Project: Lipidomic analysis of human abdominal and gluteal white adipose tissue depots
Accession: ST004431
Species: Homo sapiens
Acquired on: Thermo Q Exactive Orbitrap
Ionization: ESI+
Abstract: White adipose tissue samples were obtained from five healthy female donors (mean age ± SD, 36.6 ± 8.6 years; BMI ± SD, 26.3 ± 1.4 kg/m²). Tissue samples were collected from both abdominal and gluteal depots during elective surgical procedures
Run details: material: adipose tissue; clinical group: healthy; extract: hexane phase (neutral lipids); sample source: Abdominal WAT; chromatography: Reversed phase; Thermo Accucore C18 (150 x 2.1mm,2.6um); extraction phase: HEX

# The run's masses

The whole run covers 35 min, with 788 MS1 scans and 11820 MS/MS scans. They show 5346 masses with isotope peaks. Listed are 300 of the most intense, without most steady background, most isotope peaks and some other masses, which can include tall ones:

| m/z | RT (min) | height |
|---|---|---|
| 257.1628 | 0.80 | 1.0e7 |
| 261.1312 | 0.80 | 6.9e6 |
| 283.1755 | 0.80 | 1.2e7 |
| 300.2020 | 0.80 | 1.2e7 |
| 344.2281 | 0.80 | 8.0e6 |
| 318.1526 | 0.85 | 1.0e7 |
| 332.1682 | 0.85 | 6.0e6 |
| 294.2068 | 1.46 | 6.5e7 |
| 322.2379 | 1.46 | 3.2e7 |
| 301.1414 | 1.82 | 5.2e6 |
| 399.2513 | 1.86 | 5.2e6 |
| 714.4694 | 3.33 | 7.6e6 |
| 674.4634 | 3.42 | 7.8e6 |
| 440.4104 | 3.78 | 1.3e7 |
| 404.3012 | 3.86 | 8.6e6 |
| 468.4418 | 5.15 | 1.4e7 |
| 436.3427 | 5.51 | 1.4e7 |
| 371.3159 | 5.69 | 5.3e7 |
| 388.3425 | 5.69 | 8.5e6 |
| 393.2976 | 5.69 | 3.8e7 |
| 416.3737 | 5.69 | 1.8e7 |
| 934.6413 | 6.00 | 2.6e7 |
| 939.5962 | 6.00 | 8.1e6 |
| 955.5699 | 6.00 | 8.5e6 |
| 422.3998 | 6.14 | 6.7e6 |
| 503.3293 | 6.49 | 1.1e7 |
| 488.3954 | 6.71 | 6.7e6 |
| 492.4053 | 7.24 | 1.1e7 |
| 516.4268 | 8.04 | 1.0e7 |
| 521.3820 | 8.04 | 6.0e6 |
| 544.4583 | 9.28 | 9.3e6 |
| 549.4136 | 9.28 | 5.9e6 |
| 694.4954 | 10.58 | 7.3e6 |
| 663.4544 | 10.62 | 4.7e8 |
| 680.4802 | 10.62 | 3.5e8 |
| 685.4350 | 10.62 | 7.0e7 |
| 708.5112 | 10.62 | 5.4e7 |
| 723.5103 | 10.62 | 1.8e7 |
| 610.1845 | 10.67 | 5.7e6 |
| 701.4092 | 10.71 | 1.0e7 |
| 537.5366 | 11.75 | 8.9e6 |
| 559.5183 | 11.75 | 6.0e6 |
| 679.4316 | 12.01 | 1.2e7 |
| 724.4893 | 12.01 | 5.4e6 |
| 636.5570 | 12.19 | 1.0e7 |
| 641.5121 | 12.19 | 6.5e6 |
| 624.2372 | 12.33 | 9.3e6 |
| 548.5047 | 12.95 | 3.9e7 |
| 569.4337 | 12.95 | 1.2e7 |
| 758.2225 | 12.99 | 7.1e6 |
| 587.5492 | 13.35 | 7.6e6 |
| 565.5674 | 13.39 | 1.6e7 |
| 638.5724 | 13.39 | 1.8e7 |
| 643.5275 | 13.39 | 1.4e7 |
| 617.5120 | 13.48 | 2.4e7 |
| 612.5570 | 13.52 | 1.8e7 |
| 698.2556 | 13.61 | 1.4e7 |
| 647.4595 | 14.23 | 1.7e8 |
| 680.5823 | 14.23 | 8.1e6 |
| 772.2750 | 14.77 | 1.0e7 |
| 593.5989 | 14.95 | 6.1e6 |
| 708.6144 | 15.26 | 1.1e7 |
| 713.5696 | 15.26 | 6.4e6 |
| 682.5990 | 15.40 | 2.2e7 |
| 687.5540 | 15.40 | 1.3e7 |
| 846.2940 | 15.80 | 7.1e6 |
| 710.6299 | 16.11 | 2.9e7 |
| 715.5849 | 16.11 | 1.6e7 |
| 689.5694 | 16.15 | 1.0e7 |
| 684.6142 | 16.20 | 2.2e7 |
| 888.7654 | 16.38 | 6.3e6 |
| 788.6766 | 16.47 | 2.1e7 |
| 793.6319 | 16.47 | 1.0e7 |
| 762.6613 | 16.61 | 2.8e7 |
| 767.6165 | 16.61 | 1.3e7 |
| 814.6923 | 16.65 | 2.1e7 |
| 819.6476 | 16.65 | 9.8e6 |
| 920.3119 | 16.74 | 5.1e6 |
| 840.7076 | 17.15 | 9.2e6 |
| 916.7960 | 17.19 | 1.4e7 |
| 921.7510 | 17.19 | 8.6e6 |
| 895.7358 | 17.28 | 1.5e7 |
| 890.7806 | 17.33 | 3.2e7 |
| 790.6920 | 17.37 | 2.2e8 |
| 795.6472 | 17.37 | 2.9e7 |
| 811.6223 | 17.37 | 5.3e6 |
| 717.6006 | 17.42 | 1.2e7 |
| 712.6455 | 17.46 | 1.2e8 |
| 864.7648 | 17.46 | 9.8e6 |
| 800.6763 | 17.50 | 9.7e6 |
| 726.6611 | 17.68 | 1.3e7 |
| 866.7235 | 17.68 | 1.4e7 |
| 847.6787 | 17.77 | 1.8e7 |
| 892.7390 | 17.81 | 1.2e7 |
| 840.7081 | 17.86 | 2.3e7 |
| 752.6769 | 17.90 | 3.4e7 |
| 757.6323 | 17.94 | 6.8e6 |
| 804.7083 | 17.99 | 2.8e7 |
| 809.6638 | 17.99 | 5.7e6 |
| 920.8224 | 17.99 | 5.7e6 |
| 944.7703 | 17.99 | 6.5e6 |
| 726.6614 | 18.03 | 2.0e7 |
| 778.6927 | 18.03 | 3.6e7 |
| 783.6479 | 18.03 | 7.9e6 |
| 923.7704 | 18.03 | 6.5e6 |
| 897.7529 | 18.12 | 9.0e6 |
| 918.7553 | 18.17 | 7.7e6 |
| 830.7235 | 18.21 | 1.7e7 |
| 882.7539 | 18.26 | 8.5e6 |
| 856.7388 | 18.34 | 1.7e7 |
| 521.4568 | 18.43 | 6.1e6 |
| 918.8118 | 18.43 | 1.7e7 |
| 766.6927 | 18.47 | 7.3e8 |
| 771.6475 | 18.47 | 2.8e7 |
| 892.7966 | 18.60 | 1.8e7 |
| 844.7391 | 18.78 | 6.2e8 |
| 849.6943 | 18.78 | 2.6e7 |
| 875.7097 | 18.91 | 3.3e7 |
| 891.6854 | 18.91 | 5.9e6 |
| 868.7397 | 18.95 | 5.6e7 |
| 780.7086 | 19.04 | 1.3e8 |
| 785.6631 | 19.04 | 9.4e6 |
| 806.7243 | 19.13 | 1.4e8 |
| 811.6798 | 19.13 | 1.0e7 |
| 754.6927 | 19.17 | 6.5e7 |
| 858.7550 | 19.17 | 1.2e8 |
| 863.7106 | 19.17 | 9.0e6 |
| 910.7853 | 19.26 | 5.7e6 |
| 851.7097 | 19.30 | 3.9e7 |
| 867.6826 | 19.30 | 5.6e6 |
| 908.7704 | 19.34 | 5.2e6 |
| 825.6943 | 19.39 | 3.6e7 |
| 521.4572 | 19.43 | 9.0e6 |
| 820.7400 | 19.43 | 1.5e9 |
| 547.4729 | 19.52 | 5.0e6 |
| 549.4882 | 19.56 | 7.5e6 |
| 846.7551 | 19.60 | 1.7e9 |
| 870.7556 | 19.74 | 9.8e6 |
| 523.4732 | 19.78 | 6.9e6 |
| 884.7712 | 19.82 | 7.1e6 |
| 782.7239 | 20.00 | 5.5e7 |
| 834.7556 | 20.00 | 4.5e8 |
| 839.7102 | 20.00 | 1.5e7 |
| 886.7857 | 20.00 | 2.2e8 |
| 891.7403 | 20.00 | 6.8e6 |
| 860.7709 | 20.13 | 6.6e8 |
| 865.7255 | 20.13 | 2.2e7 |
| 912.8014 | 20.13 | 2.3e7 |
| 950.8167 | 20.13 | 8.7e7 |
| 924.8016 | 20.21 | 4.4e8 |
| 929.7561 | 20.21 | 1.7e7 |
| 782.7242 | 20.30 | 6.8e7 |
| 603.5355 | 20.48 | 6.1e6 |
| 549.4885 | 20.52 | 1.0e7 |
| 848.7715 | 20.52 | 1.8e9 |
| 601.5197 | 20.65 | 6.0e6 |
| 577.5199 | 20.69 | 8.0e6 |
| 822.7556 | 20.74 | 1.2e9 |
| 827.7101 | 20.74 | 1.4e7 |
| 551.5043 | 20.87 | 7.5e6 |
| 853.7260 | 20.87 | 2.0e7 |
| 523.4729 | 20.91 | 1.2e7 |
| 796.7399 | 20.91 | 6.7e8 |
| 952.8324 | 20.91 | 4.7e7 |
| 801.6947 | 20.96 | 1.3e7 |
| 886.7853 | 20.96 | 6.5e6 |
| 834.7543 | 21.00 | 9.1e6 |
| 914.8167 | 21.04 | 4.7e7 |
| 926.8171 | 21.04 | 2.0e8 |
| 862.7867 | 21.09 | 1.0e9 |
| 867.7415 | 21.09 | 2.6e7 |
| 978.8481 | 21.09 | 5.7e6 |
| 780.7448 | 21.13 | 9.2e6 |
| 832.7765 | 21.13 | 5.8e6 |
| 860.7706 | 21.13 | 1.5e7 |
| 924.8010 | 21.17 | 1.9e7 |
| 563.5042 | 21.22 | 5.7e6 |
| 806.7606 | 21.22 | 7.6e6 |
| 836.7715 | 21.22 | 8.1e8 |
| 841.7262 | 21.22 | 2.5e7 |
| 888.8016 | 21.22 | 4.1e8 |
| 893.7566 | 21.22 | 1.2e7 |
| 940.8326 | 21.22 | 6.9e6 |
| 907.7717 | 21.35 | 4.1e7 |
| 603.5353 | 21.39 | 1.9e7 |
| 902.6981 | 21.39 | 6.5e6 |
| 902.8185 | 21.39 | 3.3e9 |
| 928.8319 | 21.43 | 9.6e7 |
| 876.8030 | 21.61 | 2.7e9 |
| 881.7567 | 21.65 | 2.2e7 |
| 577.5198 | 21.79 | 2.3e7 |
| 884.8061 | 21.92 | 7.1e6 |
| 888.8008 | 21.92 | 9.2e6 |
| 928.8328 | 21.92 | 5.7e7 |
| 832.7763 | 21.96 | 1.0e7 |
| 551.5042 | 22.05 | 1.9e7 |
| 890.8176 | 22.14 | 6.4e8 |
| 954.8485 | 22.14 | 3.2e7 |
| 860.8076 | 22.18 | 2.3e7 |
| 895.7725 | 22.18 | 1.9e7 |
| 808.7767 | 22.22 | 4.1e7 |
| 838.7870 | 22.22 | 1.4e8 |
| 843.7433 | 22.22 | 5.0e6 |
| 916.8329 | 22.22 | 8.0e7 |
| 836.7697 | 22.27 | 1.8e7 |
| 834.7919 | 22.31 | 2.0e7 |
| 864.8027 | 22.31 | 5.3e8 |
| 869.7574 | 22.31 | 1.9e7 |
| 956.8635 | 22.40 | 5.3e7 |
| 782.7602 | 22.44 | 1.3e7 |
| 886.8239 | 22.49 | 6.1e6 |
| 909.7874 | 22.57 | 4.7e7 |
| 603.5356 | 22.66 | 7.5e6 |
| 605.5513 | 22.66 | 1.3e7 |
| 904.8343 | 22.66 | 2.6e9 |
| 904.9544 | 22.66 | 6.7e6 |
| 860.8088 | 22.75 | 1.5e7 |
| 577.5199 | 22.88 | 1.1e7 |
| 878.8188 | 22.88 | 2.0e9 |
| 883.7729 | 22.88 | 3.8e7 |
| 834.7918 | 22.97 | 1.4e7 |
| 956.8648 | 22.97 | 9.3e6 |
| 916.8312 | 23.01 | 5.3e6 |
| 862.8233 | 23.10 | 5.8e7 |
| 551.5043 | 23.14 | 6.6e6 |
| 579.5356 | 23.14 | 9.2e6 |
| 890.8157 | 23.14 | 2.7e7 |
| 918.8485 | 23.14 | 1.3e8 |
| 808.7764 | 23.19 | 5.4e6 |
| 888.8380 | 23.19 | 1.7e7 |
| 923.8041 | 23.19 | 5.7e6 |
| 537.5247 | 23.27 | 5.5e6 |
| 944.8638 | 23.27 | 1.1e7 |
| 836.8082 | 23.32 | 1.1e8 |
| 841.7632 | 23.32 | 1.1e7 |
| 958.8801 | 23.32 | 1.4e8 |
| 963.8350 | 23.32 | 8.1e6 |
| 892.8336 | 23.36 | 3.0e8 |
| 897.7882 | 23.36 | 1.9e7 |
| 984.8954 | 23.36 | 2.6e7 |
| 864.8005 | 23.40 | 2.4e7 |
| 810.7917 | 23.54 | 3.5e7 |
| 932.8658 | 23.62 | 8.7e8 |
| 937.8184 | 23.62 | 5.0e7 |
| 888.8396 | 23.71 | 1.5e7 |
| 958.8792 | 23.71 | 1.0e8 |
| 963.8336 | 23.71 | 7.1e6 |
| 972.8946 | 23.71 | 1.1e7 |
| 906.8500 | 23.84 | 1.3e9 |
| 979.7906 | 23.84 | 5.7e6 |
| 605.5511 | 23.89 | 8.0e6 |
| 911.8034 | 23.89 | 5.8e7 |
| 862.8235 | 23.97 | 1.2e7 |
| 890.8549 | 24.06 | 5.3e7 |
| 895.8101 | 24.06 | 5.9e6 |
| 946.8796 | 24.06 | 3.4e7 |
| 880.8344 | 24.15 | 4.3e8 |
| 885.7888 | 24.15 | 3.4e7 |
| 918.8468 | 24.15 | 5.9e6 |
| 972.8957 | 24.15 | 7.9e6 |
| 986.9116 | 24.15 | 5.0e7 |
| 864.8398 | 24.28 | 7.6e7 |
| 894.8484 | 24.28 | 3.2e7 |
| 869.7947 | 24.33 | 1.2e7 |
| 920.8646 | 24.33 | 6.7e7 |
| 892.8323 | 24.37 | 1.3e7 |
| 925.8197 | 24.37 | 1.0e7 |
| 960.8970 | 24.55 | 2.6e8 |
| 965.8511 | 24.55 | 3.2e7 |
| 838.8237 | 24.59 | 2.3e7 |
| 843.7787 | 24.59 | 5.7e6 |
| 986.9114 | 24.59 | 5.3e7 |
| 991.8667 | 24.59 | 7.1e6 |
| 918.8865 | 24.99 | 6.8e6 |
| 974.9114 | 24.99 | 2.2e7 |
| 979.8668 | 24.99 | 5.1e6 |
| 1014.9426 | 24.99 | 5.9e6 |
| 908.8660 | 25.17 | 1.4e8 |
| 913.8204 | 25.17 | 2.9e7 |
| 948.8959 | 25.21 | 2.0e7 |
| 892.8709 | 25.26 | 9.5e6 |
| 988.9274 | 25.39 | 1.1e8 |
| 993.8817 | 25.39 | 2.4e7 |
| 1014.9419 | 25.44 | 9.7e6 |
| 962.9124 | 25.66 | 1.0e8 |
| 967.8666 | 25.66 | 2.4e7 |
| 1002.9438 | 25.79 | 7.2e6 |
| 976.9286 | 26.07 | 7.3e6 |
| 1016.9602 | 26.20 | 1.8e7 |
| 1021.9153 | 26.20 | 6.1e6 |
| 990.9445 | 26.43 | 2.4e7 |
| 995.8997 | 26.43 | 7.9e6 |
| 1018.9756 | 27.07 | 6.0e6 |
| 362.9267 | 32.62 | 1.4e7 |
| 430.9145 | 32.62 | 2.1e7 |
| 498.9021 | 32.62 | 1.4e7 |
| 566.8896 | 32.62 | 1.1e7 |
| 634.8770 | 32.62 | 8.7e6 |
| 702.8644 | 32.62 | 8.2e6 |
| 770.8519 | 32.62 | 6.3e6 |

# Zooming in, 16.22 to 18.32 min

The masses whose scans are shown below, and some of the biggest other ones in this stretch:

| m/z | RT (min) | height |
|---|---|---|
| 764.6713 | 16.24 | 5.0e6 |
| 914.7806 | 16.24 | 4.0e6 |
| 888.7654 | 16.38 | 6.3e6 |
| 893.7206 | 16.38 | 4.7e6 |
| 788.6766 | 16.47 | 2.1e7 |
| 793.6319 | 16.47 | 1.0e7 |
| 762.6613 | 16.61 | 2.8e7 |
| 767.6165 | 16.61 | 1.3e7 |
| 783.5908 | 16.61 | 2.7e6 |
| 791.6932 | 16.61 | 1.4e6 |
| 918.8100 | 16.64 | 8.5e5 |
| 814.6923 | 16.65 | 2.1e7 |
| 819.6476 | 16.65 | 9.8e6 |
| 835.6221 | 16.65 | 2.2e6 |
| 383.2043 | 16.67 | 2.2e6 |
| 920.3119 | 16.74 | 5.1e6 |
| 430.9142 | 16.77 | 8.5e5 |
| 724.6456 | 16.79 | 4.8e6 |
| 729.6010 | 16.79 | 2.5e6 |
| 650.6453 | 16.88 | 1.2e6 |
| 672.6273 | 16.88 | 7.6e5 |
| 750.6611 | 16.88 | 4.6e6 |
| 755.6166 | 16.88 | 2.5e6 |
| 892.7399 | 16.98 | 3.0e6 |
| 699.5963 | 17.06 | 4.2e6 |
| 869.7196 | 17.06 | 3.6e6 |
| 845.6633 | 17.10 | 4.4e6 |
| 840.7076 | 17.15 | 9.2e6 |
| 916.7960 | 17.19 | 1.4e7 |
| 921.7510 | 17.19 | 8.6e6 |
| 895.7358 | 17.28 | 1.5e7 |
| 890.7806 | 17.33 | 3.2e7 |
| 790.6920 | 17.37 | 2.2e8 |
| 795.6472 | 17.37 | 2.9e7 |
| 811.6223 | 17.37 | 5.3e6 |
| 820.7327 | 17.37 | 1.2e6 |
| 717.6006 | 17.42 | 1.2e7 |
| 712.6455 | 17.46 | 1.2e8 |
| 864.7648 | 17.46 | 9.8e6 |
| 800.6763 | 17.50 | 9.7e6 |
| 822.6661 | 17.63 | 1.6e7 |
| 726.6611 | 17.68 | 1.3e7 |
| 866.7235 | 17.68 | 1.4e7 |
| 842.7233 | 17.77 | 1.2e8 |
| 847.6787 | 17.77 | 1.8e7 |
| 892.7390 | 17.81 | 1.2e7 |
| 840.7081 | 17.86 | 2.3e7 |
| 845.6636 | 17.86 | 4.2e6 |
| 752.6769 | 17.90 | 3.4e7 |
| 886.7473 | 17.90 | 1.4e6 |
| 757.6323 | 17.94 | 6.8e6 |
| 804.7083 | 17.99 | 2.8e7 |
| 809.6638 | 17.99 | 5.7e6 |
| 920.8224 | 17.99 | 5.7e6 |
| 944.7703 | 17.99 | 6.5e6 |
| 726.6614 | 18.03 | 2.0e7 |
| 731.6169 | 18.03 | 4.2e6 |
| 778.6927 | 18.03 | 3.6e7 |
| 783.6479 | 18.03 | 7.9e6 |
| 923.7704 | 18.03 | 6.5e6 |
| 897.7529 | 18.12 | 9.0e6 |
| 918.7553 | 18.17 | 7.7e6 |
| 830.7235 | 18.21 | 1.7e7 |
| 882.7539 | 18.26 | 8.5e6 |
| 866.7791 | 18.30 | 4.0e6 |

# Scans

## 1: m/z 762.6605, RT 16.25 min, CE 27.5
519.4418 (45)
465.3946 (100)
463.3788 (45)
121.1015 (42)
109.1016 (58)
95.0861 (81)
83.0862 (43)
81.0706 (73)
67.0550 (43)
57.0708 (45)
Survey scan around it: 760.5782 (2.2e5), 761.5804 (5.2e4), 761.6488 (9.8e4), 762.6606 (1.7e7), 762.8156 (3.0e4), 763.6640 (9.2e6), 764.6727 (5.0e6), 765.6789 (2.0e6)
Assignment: Lipid: TG 44:3 (C47H84O6, [M+NH4]+).
Assigned peaks: 57.0708 C4H9+; 67.0550 C5H7+; 81.0706 C6H9+; 83.0862 C6H11+; 95.0861 C7H11+; 109.1016 C8H13+; 463.3788 C29H51O4+; 465.3946 C29H53O4+; 519.4418 C33H59O4+

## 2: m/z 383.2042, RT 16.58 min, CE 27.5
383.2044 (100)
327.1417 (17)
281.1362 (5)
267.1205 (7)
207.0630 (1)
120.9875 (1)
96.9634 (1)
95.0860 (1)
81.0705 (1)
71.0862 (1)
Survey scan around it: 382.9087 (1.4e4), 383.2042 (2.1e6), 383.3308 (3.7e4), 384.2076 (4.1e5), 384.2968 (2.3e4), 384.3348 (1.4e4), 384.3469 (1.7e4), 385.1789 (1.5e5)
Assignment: Likely Tributyl citrate, CCCCOC(=O)CC(O)(CC(=O)OCCCC)C(=O)OCCCC (C18H32O7, [M+Na]+). Estimated probability 0.89. Likely class: Carboxylic acids and derivatives.
Assigned peaks: 71.0862 C5H11+; 81.0705 C6H9+; 95.0860 C7H11+; 207.0630 C9H12NaO4+; 267.1205 C12H20NaO5+; 281.1362 C13H22NaO5+; 327.1417 C14H24NaO7+ (loss of C4H8); 383.2044 C18H32NaO7+ precursor
Candidates for C18H32O7 [M+Na]+, with the chance of each: Tributyl citrate, CCCCOC(=O)CC(O)(CC(=O)OCCCC)C(=O)OCCCC: 0.89; tris(2-methylpropyl) 2-hydroxypropane-1,2,3-tricarboxylate, CC(C)COC(=O)CC(O)(CC(=O)OCC(C)C)C(=O)OCC(C)C: 0.06; none of these: 0.05

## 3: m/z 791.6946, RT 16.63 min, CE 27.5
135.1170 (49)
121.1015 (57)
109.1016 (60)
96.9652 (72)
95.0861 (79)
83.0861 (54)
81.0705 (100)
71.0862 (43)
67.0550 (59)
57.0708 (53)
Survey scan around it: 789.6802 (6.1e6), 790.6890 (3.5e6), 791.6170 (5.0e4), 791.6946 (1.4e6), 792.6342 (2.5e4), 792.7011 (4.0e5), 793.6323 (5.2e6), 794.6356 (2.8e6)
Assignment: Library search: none. No formula scored well. Small ions: 109.1016 C8H13+, 95.0861 C7H11+, 83.0861 C6H11+, 81.0705 C6H9+, 71.0862 C5H11+, 67.0550 C5H7+.

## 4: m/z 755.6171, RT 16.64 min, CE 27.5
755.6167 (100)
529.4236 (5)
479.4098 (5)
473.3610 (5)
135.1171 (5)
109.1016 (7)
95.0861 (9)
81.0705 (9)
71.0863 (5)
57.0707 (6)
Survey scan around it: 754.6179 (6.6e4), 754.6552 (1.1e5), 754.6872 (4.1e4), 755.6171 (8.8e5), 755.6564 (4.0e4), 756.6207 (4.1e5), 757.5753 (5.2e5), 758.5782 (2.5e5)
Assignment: Likely formula C46H84O6 ([M+Na]+, ion C46H84NaO6+). Estimated probability 0.89. Likely class: Glycerolipids.
Assigned peaks: 57.0707 C4H9+; 71.0863 C5H11+; 81.0705 C6H9+; 95.0861 C7H11+; 109.1016 C8H13+; 473.3610 C28H50NaO4+; 479.4098 C28H56NaO4+; 529.4236 C32H58NaO4+; 755.6167 C46H84NaO6+ precursor

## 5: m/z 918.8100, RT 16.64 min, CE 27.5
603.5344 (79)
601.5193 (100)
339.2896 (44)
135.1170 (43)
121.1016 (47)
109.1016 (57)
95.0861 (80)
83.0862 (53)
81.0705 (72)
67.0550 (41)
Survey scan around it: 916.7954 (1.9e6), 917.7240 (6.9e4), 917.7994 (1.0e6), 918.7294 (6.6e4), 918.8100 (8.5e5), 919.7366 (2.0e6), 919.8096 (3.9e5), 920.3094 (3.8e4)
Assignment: Best ion formula, uncertain: C57H108NO7+. Estimated probability 0.80.
Assigned peaks: 67.0550 C5H7+; 81.0705 C6H9+; 83.0862 C6H11+; 95.0861 C7H11+; 109.1016 C8H13+

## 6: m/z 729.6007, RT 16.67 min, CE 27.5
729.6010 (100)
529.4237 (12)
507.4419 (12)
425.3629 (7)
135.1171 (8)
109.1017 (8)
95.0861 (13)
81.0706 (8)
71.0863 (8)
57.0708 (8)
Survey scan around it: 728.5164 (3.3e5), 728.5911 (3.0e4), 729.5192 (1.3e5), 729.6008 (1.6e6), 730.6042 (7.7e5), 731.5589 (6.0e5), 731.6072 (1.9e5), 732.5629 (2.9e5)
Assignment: Best ion formula, uncertain: C44H82NaO6+.
Assigned peaks: 57.0708 C4H9+; 71.0863 C5H11+; 81.0706 C6H9+; 95.0861 C7H11+; 109.1017 C8H13+; 425.3629 C24H50NaO4+; 529.4237 C32H58NaO4+; 729.6010 C44H82NaO6+ precursor

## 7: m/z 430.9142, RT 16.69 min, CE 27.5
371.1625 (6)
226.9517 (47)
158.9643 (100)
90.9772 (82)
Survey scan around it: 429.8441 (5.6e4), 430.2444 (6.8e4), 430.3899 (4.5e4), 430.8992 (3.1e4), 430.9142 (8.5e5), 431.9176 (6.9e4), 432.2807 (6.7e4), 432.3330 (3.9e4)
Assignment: Likely salt cluster ion. Estimated probability 0.84.

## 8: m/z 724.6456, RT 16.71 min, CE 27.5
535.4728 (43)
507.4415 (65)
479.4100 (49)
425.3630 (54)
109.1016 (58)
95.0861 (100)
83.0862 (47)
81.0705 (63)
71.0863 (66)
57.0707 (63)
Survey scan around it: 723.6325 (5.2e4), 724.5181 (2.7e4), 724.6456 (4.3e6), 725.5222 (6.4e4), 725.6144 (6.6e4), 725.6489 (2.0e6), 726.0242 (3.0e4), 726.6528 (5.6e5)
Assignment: Lipid: TG 41:1 (C44H82O6, [M+NH4]+). Only the total of carbons and double bonds is known.
Assigned peaks: 57.0707 C4H9+; 71.0863 C5H11+; 81.0705 C6H9+; 83.0862 C6H11+; 95.0861 C7H11+; 109.1016 C8H13+; 425.3630 C26H49O4+; 479.4100 C30H55O4+; 507.4415 C32H59O4+; 535.4728 C34H63O4+

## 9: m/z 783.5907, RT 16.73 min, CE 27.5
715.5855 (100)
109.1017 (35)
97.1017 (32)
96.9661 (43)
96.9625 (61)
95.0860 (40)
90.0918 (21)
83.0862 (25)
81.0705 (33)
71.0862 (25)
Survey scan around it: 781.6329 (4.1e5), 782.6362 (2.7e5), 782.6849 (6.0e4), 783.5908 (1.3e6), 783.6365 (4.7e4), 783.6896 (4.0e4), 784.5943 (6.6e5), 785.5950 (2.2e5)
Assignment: This mass peaks at the same time as that of scan 1, and the two masses fit one molecule, C47H84O6, as [M+NH4]+ there and [M+K]+ here. The ion is then C47H84KO6+.
Assigned peaks: 71.0862 C5H11+; 81.0705 C6H9+; 83.0862 C6H11+; 95.0860 C7H11+; 97.1017 C7H13+; 109.1017 C8H13+

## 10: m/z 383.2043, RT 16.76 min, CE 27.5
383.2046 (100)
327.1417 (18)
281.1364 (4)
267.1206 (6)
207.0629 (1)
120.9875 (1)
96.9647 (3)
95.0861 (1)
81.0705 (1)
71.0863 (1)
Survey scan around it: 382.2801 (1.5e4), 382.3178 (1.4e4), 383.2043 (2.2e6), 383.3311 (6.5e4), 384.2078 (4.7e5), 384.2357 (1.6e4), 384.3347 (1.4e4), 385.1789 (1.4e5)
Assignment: Likely Tributyl citrate, CCCCOC(=O)CC(O)(CC(=O)OCCCC)C(=O)OCCCC (C18H32O7, [M+Na]+). Estimated probability 0.89.
Assigned peaks: 71.0863 C5H11+; 81.0705 C6H9+; 95.0861 C7H11+; 207.0629 C9H12NaO4+; 267.1206 C12H20NaO5+; 281.1364 C13H22NaO5+; 327.1417 C14H24NaO7+ (loss of C4H8); 383.2046 C18H32NaO7+ precursor
Candidates for C18H32O7 [M+Na]+, with the chance of each: Tributyl citrate, CCCCOC(=O)CC(O)(CC(=O)OCCCC)C(=O)OCCCC: 0.89; tris(2-methylpropyl) 2-hydroxypropane-1,2,3-tricarboxylate, CC(C)COC(=O)CC(O)(CC(=O)OCC(C)C)C(=O)OCC(C)C: 0.06; none of these: 0.05

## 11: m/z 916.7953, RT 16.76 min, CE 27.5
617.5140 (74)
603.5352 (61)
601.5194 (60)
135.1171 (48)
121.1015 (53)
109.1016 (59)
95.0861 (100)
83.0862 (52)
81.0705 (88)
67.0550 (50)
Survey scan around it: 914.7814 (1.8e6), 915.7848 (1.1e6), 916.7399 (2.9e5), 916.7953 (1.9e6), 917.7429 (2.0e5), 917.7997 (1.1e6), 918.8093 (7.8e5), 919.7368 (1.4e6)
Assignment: Best ion formula, uncertain: C57H106NO7+.
Assigned peaks: 67.0550 C5H7+; 81.0705 C6H9+; 83.0862 C6H11+; 95.0861 C7H11+; 109.1016 C8H13+; 603.5352 C39H71O4+

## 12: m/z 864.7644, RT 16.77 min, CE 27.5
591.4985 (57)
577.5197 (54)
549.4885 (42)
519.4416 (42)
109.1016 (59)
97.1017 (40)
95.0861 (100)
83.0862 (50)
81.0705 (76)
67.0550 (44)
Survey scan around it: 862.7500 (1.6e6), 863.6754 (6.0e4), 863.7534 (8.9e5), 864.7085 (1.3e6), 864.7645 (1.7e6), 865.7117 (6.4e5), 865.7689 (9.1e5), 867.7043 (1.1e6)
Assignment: Best ion formula, uncertain: C53H102NO7+.
Assigned peaks: 67.0550 C5H7+; 81.0705 C6H9+; 83.0862 C6H11+; 95.0861 C7H11+; 97.1017 C7H13+; 109.1016 C8H13+; 519.4416 C33H59O4+; 549.4885 C35H65O4+; 577.5197 C37H69O4+

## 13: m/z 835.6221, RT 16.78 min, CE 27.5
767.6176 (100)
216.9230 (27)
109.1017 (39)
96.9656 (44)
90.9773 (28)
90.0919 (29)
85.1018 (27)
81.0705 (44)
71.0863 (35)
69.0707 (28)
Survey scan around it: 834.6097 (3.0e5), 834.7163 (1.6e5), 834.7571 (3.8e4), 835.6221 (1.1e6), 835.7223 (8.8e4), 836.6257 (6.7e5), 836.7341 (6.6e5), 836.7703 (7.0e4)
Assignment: Ion formula C51H88KO6+; adduct and structure open. Estimated probability 0.97. Likely class: Glycerolipids. This ion alone may not settle the call.
Assigned peaks: 69.0707 C5H9+; 71.0863 C5H11+; 81.0705 C6H9+; 85.1018 C6H13+; 109.1017 C8H13+

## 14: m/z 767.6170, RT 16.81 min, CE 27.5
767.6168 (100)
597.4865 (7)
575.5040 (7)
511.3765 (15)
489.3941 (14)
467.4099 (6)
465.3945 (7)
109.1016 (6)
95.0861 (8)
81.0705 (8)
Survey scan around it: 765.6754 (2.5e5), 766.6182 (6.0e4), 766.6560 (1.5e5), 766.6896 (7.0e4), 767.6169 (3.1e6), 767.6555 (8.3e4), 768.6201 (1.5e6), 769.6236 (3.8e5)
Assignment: This mass peaks at the same time as that of scan 1, and together they fit one molecule, C47H84O6, as [M+NH4]+ there and [M+Na]+ here. The ion is then C47H84NaO6+.
Assigned peaks: 81.0705 C6H9+; 95.0861 C7H11+; 109.1016 C8H13+; 489.3941 C29H54NaO4+; 511.3765 C31H52NaO4+; 597.4865 C37H66NaO4+; 767.6168 C47H84NaO6+ precursor

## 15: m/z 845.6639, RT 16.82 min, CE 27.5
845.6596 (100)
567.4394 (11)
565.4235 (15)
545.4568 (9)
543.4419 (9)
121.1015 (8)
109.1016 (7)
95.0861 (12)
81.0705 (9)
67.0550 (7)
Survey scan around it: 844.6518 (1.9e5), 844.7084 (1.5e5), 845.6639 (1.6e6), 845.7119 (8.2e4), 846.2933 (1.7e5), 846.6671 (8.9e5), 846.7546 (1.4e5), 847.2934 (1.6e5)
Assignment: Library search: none. No formula scored well. Small ions: 109.1016 C8H13+, 95.0861 C7H11+, 81.0705 C6H9+, 67.0550 C5H7+.

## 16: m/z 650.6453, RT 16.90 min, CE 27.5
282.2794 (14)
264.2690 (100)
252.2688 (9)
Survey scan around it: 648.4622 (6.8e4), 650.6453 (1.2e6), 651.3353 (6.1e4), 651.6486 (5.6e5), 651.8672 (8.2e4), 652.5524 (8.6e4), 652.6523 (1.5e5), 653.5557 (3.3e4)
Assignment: Level 3: Cer 18:1;O2/24:0 | C42H83NO3 | [M+H]+.
Assigned peaks: 252.2688 C17H34N+; 264.2690 C18H34N+; 282.2794 C18H36NO+

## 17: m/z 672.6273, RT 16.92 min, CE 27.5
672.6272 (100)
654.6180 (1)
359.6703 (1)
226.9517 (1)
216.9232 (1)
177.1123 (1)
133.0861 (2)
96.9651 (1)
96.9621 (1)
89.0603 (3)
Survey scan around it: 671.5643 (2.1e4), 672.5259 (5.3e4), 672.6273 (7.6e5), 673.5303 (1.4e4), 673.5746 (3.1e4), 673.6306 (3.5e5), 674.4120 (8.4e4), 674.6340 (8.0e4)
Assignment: Appears at about the same time as scan 16, and the two masses fit one molecule, C42H83NO3, as [M+H]+ there and [M+Na]+ here. So this ion is probably C42H83NNaO3+.

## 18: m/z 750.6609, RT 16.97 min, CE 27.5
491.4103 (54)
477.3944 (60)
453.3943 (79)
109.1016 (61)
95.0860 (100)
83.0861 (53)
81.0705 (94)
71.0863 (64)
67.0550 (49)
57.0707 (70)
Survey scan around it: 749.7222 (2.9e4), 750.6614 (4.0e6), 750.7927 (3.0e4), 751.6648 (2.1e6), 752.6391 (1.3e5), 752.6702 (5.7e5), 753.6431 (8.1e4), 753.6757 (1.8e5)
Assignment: This mass peaks at the same time as that of scan 4, and the two masses fit one molecule, C46H84O6, as [M+Na]+ there and [M+NH4]+ here. [M+NH4]+ of TG 43:2, C46H84O6 (rule-based lipid annotation).
Assigned peaks: 57.0707 C4H9+; 67.0550 C5H7+; 71.0863 C5H11+; 81.0705 C6H9+; 83.0861 C6H11+; 95.0860 C7H11+; 109.1016 C8H13+; 453.3943 C28H53O4+; 477.3944 C30H53O4+; 491.4103 C31H55O4+

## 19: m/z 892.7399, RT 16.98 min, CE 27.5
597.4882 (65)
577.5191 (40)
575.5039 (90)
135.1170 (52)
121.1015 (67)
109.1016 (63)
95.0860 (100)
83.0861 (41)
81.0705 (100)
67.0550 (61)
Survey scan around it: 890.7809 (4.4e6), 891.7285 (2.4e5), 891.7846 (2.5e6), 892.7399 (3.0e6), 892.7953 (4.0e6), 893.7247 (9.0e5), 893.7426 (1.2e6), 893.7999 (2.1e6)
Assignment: Likely formula C57H94O6 ([M+NH4]+, ion C57H98NO6+). Estimated probability 0.98.
Assigned peaks: 67.0550 C5H7+; 81.0705 C6H9+; 83.0861 C6H11+; 95.0860 C7H11+; 109.1016 C8H13+; 575.5039 C37H67O4+

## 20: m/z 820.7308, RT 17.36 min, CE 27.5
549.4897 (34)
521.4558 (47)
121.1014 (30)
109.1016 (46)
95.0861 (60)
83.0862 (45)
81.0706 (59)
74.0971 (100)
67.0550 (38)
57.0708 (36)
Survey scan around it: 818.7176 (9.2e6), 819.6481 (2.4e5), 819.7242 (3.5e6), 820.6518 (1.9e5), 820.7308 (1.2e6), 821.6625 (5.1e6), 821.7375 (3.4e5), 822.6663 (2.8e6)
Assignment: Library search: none. No formula scored well. Small ions: 109.1016 C8H13+, 95.0861 C7H11+, 83.0862 C6H11+, 81.0706 C6H9+, 74.0971 C4H12N+, 67.0550 C5H7+.

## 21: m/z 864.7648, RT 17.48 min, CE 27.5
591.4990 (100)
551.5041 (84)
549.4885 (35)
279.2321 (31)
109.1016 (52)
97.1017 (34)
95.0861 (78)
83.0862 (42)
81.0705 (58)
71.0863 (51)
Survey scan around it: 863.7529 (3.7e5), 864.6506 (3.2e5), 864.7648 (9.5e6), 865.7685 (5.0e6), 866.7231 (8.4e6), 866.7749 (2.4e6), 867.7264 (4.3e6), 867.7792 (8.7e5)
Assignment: Ion formula C53H102NO7+; adduct and structure open. Estimated probability 0.94. Likely class: Glycerolipids.
Assigned peaks: 71.0863 C5H11+; 81.0705 C6H9+; 83.0862 C6H11+; 95.0861 C7H11+; 97.1017 C7H13+; 109.1016 C8H13+; 549.4885 C35H65O4+; 551.5041 C35H67O4+; 591.4990 C37H67O5+

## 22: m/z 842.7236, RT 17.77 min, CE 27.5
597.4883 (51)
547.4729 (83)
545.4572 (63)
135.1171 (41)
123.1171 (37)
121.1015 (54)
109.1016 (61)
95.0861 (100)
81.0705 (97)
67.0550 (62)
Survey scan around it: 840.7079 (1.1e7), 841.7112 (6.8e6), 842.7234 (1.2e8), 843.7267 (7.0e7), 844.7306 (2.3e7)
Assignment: [M+NH4]+ of TG 50:5, C53H92O6 (rule-based lipid annotation). Only the total of carbons and double bonds is known.
Assigned peaks: 67.0550 C5H7+; 81.0705 C6H9+; 95.0861 C7H11+; 109.1016 C8H13+; 545.4572 C35H61O4+; 547.4729 C35H63O4+; 597.4883 C39H65O4+

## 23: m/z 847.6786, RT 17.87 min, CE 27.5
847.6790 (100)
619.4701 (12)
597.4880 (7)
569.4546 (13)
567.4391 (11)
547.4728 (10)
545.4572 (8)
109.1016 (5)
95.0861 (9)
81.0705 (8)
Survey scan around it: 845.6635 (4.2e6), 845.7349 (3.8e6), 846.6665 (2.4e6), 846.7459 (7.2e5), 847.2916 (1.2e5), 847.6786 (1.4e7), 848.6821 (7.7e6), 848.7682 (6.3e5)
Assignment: Appears at about the same time as scan 22, and together they fit one molecule, C53H92O6, as [M+NH4]+ there and [M+Na]+ here. So this ion is probably C53H92NaO6+.
Assigned peaks: 81.0705 C6H9+; 95.0861 C7H11+; 109.1016 C8H13+; 567.4391 C35H60NaO4+; 569.4546 C35H62NaO4+; 597.4880 C37H66NaO4+; 847.6790 C53H92NaO6+ precursor

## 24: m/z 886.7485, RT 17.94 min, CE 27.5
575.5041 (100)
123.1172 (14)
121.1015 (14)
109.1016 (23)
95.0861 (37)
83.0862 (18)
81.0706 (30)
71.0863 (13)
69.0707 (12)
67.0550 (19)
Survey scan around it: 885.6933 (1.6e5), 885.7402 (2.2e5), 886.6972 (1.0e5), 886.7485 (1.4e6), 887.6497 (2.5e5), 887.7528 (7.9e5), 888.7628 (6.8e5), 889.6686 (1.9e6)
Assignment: Ion formula C53H101NNaO7+; adduct and structure open. This ion alone may not settle the call. Estimated probability 0.93.
Assigned peaks: 67.0550 C5H7+; 69.0707 C5H9+; 71.0863 C5H11+; 81.0706 C6H9+; 83.0862 C6H11+; 95.0861 C7H11+; 109.1016 C8H13+

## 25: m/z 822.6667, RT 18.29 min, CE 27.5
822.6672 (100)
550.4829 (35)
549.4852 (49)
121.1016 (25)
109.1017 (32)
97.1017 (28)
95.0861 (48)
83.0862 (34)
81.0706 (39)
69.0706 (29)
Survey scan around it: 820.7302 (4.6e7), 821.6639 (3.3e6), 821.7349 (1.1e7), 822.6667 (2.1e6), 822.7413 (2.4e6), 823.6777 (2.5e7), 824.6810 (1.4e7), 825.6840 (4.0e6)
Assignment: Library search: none. No formula scored well. Small ions: 109.1017 C8H13+, 97.1017 C7H13+, 95.0861 C7H11+, 83.0862 C6H11+, 81.0706 C6H9+, 69.0706 C5H9+. The spectrum may be mixed.

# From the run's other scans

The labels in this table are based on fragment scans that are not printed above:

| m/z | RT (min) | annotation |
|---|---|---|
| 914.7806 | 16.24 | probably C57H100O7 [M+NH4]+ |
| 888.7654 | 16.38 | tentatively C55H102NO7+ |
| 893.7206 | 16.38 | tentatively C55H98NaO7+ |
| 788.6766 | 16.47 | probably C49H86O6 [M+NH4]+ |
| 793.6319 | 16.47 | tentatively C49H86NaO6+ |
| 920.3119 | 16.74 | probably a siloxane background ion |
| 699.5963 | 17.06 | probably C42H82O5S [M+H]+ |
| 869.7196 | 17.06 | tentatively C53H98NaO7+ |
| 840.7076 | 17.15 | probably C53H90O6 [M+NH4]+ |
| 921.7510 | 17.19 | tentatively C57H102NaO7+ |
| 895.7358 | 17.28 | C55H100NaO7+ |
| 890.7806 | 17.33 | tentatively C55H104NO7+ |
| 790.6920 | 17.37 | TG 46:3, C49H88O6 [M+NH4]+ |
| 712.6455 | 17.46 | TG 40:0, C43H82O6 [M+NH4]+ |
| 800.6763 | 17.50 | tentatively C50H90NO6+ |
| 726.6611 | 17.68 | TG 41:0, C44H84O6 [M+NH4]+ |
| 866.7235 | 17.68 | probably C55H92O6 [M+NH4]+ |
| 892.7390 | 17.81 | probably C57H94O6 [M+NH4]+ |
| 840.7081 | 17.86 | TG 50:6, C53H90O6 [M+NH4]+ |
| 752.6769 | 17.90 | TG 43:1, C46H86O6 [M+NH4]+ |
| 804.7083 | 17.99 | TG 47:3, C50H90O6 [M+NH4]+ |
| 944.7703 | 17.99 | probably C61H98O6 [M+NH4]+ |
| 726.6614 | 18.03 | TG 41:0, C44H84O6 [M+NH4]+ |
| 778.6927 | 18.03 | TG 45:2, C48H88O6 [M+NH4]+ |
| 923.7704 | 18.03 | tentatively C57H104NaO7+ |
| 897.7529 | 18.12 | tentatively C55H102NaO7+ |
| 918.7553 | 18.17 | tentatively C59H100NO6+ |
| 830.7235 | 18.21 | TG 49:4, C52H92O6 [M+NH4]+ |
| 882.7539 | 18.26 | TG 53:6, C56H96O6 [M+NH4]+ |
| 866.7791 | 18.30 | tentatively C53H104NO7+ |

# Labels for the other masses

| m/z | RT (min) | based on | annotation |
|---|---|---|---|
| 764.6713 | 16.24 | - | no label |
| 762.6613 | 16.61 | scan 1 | TG 44:3, C47H84O6 [M+NH4]+ |
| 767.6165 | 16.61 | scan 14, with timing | probably [M+Na]+ of the molecule that gives 762.6613 (TG 44:3) |
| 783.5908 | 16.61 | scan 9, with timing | probably [M+K]+ of the molecule that gives 762.6613 (TG 44:3) |
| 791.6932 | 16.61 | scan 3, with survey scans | probably an isotope peak of 788.6766 |
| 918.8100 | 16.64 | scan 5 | tentatively C57H108NO7+ |
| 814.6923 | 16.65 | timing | probably [M+NH4]+ of the molecule that gives 835.6221 (C51H88O6) |
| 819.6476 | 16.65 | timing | probably [M+Na]+ of the molecule that gives 835.6221 (C51H88O6) |
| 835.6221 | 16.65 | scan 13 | probably C51H88KO6+, which with 819.6476 and 814.6923 fits [M+K]+ of C51H88O6 |
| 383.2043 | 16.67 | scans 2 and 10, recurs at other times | likely Tributyl citrate, C18H32O7 [M+Na]+, usually a lab contaminant (perhaps background, or a peak's tail) |
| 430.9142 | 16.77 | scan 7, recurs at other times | probably a salt cluster ion (perhaps background, or a peak's tail) |
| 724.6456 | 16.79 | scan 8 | TG 41:1, C44H82O6 [M+NH4]+ |
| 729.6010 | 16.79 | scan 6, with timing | probably [M+Na]+ of the molecule that gives 724.6456 (TG 41:1) |
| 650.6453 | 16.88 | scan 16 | Cer 18:1;O2/24:0, C42H83NO3 [M+H]+ |
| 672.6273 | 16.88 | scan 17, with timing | probably [M+Na]+ of the molecule that gives 650.6453 (Cer 18:1;O2/24:0) |
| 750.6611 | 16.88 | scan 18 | TG 43:2, C46H84O6 [M+NH4]+ |
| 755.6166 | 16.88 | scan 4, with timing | probably [M+Na]+ of the molecule that gives 750.6611 (TG 43:2) |
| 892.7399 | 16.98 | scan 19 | probably C57H94O6 [M+NH4]+ |
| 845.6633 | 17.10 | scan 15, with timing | probably [M+Na]+ of the molecule that gives 840.7076 (C53H90O6) |
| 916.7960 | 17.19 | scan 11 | tentatively C57H106NO7+ |
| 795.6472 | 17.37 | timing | probably [M+Na]+ of the molecule that gives 790.6920 (TG 46:3) |
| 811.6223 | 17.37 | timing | probably [M+K]+ of the molecule that gives 790.6920 (TG 46:3) |
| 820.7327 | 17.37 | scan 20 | no label |
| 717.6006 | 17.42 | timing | probably [M+Na]+ of the molecule that gives 712.6455 (TG 40:0) |
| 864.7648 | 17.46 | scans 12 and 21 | tentatively C53H102NO7+ |
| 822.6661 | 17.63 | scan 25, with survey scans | probably an isotope peak of 821.6627 |
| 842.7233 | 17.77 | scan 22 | TG 50:5, C53H92O6 [M+NH4]+ |
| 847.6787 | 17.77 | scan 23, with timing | probably [M+Na]+ of the molecule that gives 842.7233 (TG 50:5) |
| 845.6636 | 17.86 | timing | probably [M+Na]+ of the molecule that gives 840.7081 (TG 50:6) |
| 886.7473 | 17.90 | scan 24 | probably C53H101NNaO7+ |
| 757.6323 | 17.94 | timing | probably [M+Na]+ of the molecule that gives 752.6769 (TG 43:1) |
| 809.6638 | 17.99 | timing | probably [M+Na]+ of the molecule that gives 804.7083 (TG 47:3) |
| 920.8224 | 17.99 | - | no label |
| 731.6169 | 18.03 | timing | probably [M+Na]+ of the molecule that gives 726.6614 (TG 41:0) |
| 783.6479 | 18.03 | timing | probably [M+Na]+ of the molecule that gives 778.6927 (TG 45:2) |

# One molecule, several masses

- At 16.61 min, 3 masses probably come from one molecule, TG 44:3 (C47H84O6): 762.6613 [M+NH4]+, 767.6165 [M+Na]+ and 783.5908 [M+K]+.
- At 16.65 min, 3 masses probably come from one molecule, C51H88O6: 835.6221 [M+K]+, 819.6476 [M+Na]+ and 814.6923 [M+NH4]+.
- At 16.79 min, 2 masses probably come from one molecule, TG 41:1 (C44H82O6): 724.6456 [M+NH4]+ and 729.6010 [M+Na]+.
- At 16.88 min, 2 masses probably come from one molecule, TG 43:2 (C46H84O6): 750.6611 [M+NH4]+ and 755.6166 [M+Na]+.
- At 16.88 min, 2 masses probably come from one molecule, Cer 18:1;O2/24:0 (C42H83NO3): 650.6453 [M+H]+ and 672.6273 [M+Na]+.
- At 17.15 min, 2 masses probably come from one molecule, C53H90O6: 840.7076 [M+NH4]+ and 845.6633 [M+Na]+.
- At 17.37 min, 3 masses probably come from one molecule, TG 46:3 (C49H88O6): 790.6920 [M+NH4]+, 795.6472 [M+Na]+ and 811.6223 [M+K]+.
- At 17.46 min, 2 masses probably come from one molecule, TG 40:0 (C43H82O6): 712.6455 [M+NH4]+ and 717.6006 [M+Na]+.
- At 17.77 min, 2 masses probably come from one molecule, TG 50:5 (C53H92O6): 842.7233 [M+NH4]+ and 847.6787 [M+Na]+.
- At 17.86 min, 2 masses probably come from one molecule, TG 50:6 (C53H90O6): 840.7081 [M+NH4]+ and 845.6636 [M+Na]+.
- At 17.90 min, 2 masses probably come from one molecule, TG 43:1 (C46H86O6): 752.6769 [M+NH4]+ and 757.6323 [M+Na]+.
- At 17.99 min, 2 masses probably come from one molecule, TG 47:3 (C50H90O6): 804.7083 [M+NH4]+ and 809.6638 [M+Na]+.
- At 18.03 min, 2 masses probably come from one molecule, TG 45:2 (C48H88O6): 778.6927 [M+NH4]+ and 783.6479 [M+Na]+.
- At 18.03 min, 2 masses probably come from one molecule, TG 41:0 (C44H84O6): 726.6614 [M+NH4]+ and 731.6169 [M+Na]+.